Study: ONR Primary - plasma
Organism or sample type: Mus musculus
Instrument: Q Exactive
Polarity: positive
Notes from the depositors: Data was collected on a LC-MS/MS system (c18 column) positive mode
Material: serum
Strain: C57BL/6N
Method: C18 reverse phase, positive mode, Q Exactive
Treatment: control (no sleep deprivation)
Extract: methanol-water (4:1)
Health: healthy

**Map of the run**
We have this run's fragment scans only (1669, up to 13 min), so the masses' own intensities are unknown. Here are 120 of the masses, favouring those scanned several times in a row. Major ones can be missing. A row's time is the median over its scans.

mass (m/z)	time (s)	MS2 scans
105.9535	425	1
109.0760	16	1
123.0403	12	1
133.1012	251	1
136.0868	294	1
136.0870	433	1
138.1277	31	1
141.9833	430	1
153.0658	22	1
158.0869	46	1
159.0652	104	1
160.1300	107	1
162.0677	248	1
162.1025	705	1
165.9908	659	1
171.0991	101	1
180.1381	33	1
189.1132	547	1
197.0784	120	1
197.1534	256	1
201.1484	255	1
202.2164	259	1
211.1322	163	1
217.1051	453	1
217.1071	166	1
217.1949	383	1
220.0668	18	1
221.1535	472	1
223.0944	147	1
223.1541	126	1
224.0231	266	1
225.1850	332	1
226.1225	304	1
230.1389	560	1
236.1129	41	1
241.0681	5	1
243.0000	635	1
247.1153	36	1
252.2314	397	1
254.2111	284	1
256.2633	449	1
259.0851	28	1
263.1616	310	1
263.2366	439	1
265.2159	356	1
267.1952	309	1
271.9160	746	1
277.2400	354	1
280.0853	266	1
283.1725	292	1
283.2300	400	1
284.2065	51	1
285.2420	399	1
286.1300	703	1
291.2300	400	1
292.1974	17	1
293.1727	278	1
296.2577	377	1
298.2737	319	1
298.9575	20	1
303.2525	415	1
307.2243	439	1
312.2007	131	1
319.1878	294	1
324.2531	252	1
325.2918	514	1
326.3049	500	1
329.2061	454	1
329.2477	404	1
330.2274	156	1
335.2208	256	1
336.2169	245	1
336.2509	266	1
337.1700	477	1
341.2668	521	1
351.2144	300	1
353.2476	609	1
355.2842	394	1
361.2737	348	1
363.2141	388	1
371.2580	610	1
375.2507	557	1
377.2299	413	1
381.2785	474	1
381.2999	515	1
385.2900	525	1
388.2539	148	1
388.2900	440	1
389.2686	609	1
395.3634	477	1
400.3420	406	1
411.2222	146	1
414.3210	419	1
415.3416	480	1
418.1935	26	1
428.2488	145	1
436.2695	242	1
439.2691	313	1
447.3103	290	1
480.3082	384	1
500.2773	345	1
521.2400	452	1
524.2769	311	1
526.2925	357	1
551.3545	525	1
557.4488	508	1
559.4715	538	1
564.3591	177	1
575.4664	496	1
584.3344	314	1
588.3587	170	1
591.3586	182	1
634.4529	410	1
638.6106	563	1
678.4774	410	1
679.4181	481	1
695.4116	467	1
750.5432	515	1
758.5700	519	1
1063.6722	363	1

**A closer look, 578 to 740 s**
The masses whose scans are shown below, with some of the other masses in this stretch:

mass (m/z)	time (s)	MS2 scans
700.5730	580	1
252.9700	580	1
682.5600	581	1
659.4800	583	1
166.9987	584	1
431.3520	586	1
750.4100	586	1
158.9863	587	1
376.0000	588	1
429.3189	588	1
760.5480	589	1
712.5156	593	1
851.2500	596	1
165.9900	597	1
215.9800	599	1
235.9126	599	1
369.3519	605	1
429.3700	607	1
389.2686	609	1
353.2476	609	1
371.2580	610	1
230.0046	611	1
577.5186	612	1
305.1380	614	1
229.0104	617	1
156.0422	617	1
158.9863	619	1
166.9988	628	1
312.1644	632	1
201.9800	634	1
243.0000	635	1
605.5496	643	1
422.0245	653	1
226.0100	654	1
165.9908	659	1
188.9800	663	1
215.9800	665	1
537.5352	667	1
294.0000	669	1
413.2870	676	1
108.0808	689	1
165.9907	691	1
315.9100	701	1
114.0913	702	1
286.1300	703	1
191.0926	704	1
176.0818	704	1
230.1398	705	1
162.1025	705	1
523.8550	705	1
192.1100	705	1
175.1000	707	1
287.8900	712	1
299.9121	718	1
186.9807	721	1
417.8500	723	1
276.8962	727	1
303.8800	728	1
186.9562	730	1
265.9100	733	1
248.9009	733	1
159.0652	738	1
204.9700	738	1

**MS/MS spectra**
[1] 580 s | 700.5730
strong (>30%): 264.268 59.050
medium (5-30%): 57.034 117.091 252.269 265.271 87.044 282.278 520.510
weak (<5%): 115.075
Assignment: Level 3: HexCer 18:1;O2/16:0 | C40H77NO8 | [M+H]+.
Peak formulas, by exact mass: 57.034 C3H5O+; 59.050 C3H7O+; 87.044 C4H7O2+; 117.091 C6H13O2+; 252.269 C17H34N+; 264.268 C18H34N+; 520.510 C34H66NO2+

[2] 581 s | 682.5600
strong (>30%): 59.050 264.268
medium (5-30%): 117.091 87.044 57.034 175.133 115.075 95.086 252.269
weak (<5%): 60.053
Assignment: Elutes with scan 1, and together they fit one molecule, C40H77NO8, as [M+H]+ there and [M+H-H2O]+ here. Going by this scan only: Tentative formulas, best first: C40H76NO7+, score 0.58. If right, neutral C40H75NO7, [M+H]+. If C40H76NO7+: fragments: 264.268 C18H34N+, 252.269 C17H34N+, 175.133 C9H19O3+, 117.091 C6H13O2+, 115.075 C6H11O2+, 95.086 C7H11+, 87.044 C4H7O2+, 59.050 C3H7O+, 57.034 C3H5O+. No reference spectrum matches.

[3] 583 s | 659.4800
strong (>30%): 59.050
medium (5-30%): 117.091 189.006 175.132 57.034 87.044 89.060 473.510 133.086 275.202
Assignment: Small ions: 133.086 C6H13O3+, 117.091 C6H13O2+, 89.060 C4H9O2+, 87.044 C4H7O2+, 59.050 C3H7O+, 57.034 C3H5O+. No confident formula. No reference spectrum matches.

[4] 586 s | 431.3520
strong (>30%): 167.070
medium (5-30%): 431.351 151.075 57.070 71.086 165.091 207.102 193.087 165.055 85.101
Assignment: The ion is C28H47O3+. (p = 0.99). Likely class: Prenol lipids.
Peak formulas, by exact mass: 57.070 C4H9+; 71.086 C5H11+; 85.101 C6H13+; 151.075 C9H11O2+; 165.055 C9H9O3+; 165.091 C10H13O2+; 167.070 C9H11O3+; 193.087 C11H13O3+; 207.102 C12H15O3+; 431.351 precursor

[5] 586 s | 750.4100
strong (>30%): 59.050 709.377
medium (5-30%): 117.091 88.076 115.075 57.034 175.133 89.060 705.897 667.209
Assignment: Small ions: 117.091 C6H13O2+, 115.075 C6H11O2+, 89.060 C4H9O2+, 88.076 C4H10NO+, 59.050 C3H7O+, 57.034 C3H5O+. No confident formula. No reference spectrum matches.

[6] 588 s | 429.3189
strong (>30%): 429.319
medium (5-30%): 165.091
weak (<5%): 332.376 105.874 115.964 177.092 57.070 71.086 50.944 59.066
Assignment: Small ions: 71.086 C5H11+, 57.070 C4H9+. No confident formula. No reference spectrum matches.

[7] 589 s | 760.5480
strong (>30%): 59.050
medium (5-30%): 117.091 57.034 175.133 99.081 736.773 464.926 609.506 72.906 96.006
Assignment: Small ions: 117.091 C6H13O2+, 99.081 C6H11O+, 59.050 C3H7O+, 57.034 C3H5O+. No confident formula. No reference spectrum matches.

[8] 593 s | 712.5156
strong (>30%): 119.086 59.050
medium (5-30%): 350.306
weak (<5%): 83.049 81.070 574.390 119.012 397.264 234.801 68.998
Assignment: Small ions: 119.086 C9H11+, 59.050 C3H7O+. No confident formula. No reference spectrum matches.

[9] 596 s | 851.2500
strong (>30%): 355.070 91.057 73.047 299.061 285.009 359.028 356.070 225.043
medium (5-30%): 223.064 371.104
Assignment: Reads as siloxane background ion. (p = 0.95)

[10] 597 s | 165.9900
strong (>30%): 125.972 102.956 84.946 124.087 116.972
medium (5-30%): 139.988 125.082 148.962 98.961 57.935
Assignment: Reads as inorganic or metal-containing ion. (p = 0.80)

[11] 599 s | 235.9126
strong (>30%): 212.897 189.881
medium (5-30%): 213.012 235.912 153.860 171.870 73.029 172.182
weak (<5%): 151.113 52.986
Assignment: Reads as inorganic or metal-containing ion. (p = 0.80)

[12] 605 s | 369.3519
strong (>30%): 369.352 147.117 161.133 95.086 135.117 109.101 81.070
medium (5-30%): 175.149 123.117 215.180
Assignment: The ion is C27H45+. (p = 1.00).
Peak formulas, by exact mass: 81.070 C6H9+; 95.086 C7H11+; 109.101 C8H13+; 123.117 C9H15+; 135.117 C10H15+; 147.117 C11H15+; 161.133 C12H17+; 175.149 C13H19+; 215.180 C16H23+; 369.352 precursor

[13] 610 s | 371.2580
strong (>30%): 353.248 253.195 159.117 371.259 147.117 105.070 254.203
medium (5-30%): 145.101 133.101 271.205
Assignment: The ion is C24H35O3+. (p = 1.00). Likely class: Steroids and steroid derivatives.
Peak formulas, by exact mass: 105.070 C8H9+; 133.101 C10H13+; 145.101 C11H13+; 147.117 C11H15+; 159.117 C12H15+; 253.195 C19H25+; 254.203 C19H26+•; 271.205 C19H27O+; 353.248 C24H33O2+ (H2O lost); 371.259 precursor

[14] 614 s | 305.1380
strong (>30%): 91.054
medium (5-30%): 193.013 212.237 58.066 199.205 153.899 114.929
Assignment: Tentative composition C17H21O5+. (p = 0.65).
Peak formulas, by exact mass: 91.054 C7H7+; 193.013 C9H5O5+
Ranked candidates for C17H20O5 [M+H]+: CC1=C(OCc2ccccc2)C(C2COC(C)(C)O2)OC1=O (17%); CC1=C(OCc2ccccc2)C(=O)OC1C1COC(C)(C)O1 (6%); other (77%)

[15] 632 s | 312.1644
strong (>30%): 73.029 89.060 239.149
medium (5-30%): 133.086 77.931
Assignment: Likely formula C12H22O8 ([M+NH4]+, ion C12H26NO8+). (p = 0.74).
Peak formulas, by exact mass: 73.029 C3H5O2+; 89.060 C4H9O2+; 133.086 C6H13O3+; 239.149 C10H23O6+ (C2H3NO2 lost)
Ranked candidates for C12H22O8 [M+NH4]+: O=COCCOCCOCCOCCOCCOC=O (in silico) (18%); other (82%)

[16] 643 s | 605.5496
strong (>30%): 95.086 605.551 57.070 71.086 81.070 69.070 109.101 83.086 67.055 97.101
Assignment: Likely formula C39H74O5 ([M+H-H2O]+, ion C39H73O4+). (p = 0.93). Likely class: Glycerolipids.
Peak formulas, by exact mass: 57.070 C4H9+; 67.055 C5H7+; 69.070 C5H9+; 71.086 C5H11+; 81.070 C6H9+; 83.086 C6H11+; 95.086 C7H11+; 97.101 C7H13+; 109.101 C8H13+; 605.551 precursor

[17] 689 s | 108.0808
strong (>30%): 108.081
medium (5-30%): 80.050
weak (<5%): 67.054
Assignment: The ion is C7H10N+. (p = 0.99).
Peak formulas, by exact mass: 67.054 C5H7+ (C2H3N lost); 80.050 C5H6N+ (C2H4 lost); 108.081 precursor
Ranked candidates for C7H10N [M]+: 1-ethylpyridin-1-ium, CC[n+]1ccccc1 (16%); other (84%)

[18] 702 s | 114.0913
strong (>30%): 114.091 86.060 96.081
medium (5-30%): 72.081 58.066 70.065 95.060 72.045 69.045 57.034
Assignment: The ion is C6H12NO+. (p = 1.00).
Peak formulas, by exact mass: 57.034 C3H5O+ (C3H7N lost); 58.066 C3H8N+ (C3H4O lost); 70.065 C4H8N+ (C2H4O lost); 72.045 C3H6NO+ (C3H6 lost); 72.081 C4H10N+ (C2H2O lost); 86.060 C4H8NO+ (C2H4 lost); 96.081 C6H10N+ (H2O lost); 114.091 precursor

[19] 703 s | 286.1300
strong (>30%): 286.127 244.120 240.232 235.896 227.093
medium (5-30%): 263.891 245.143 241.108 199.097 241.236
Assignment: Mass differences fit C2H2O to 244.120, CH3NO to 241.108. No confident formula. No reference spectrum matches.

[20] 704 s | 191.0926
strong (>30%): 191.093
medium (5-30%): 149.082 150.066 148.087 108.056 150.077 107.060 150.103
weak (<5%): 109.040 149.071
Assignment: The ion is C9H11N4O+. (p = 0.99).
Peak formulas, by exact mass: 107.060 C6H7N2+ (C3H4N2O lost); 108.056 C5H6N3+ (C4H5NO lost); 109.040 C5H5N2O+ (C4H6N2 lost); 148.087 C8H10N3+ (HNCO lost); 149.071 C8H9N2O+ (CH2N2 lost); 149.082 C7H9N4+ (C2H2O lost); 150.066 C7H8N3O+ (C2H3N lost); 191.093 precursor

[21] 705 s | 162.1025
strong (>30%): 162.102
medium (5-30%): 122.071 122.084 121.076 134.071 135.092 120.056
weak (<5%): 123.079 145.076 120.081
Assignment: The ion is C9H12N3+. (p = 1.00).
Peak formulas, by exact mass: 120.056 C6H6N3+ (C3H6 lost); 120.081 C8H10N+ (CH2N2 lost); 121.076 C7H9N2+ (C2H3N lost); 122.071 C6H8N3+ (C3H4 lost); 122.084 C7H10N2+•; 123.079 C6H9N3+•; 134.071 C7H8N3+ (C2H4 lost); 135.092 C8H11N2+ (HCN lost); 145.076 C9H9N2+ (NH3 lost); 162.102 precursor

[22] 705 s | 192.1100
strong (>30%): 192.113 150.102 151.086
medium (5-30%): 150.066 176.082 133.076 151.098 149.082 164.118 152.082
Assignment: Small ions: 151.098 C7H11N4+, 150.102 C8H12N3+, 149.082 C7H9N4+. No confident formula. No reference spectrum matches.

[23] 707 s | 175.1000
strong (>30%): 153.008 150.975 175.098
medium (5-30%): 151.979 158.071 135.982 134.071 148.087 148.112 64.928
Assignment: No confident formula. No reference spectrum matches.

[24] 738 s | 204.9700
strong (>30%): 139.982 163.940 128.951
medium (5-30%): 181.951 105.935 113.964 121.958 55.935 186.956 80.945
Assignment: Reads as inorganic or metal-containing ion. (p = 0.80)

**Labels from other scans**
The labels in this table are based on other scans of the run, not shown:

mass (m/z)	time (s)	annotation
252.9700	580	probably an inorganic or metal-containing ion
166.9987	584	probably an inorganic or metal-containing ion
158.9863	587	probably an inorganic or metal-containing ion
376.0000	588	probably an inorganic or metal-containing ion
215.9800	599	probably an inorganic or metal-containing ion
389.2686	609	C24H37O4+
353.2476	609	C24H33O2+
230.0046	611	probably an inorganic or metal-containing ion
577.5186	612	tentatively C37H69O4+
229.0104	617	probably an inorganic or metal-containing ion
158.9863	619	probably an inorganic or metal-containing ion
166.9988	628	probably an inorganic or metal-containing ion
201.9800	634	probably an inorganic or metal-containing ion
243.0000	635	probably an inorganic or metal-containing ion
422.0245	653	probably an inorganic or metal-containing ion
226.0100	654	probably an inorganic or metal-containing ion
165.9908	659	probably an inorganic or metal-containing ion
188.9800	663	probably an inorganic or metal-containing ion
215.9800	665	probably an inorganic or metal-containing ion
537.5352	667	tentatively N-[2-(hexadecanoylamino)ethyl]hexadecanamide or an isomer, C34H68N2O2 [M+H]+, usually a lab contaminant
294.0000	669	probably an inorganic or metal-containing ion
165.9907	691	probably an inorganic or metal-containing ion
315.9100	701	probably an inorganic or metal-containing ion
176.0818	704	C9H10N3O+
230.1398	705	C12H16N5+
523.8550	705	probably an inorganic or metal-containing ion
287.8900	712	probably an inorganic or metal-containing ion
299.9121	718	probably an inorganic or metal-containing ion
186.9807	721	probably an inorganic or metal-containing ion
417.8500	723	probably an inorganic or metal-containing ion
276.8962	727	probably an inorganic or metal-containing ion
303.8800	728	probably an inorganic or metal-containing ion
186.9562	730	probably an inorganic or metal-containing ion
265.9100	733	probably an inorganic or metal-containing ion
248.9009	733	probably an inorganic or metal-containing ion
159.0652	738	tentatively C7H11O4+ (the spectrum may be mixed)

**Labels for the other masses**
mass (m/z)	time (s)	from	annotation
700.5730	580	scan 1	HexCer 18:1;O2/16:0, C40H77NO8 [M+H]+
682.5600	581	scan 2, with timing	probably [M+H-H2O]+ of the molecule that gives 700.5730 (HexCer 18:1;O2/16:0)
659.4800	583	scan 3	no label
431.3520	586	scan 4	C28H47O3+
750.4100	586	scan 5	no label
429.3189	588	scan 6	no label
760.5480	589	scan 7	no label
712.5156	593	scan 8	no label
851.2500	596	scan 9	probably a siloxane background ion
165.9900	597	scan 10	probably an inorganic or metal-containing ion
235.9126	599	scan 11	probably an inorganic or metal-containing ion
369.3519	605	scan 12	C27H45+
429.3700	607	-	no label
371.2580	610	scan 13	C24H35O3+
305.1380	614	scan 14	tentatively C17H21O5+
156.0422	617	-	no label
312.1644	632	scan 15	probably C12H22O8 [M+NH4]+
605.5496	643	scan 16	probably C39H74O5 [M+H-H2O]+
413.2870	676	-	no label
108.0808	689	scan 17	C7H10N+
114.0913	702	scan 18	C6H12NO+
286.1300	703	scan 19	no label
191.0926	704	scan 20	C9H11N4O+
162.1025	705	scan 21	C9H12N3+
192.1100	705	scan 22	no label
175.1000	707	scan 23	no label
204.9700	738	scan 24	probably an inorganic or metal-containing ion

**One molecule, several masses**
- At 580 s, 2 masses probably come from one molecule, HexCer 18:1;O2/16:0 (C40H77NO8): 700.5730 [M+H]+ and 682.5600 [M+H-H2O]+.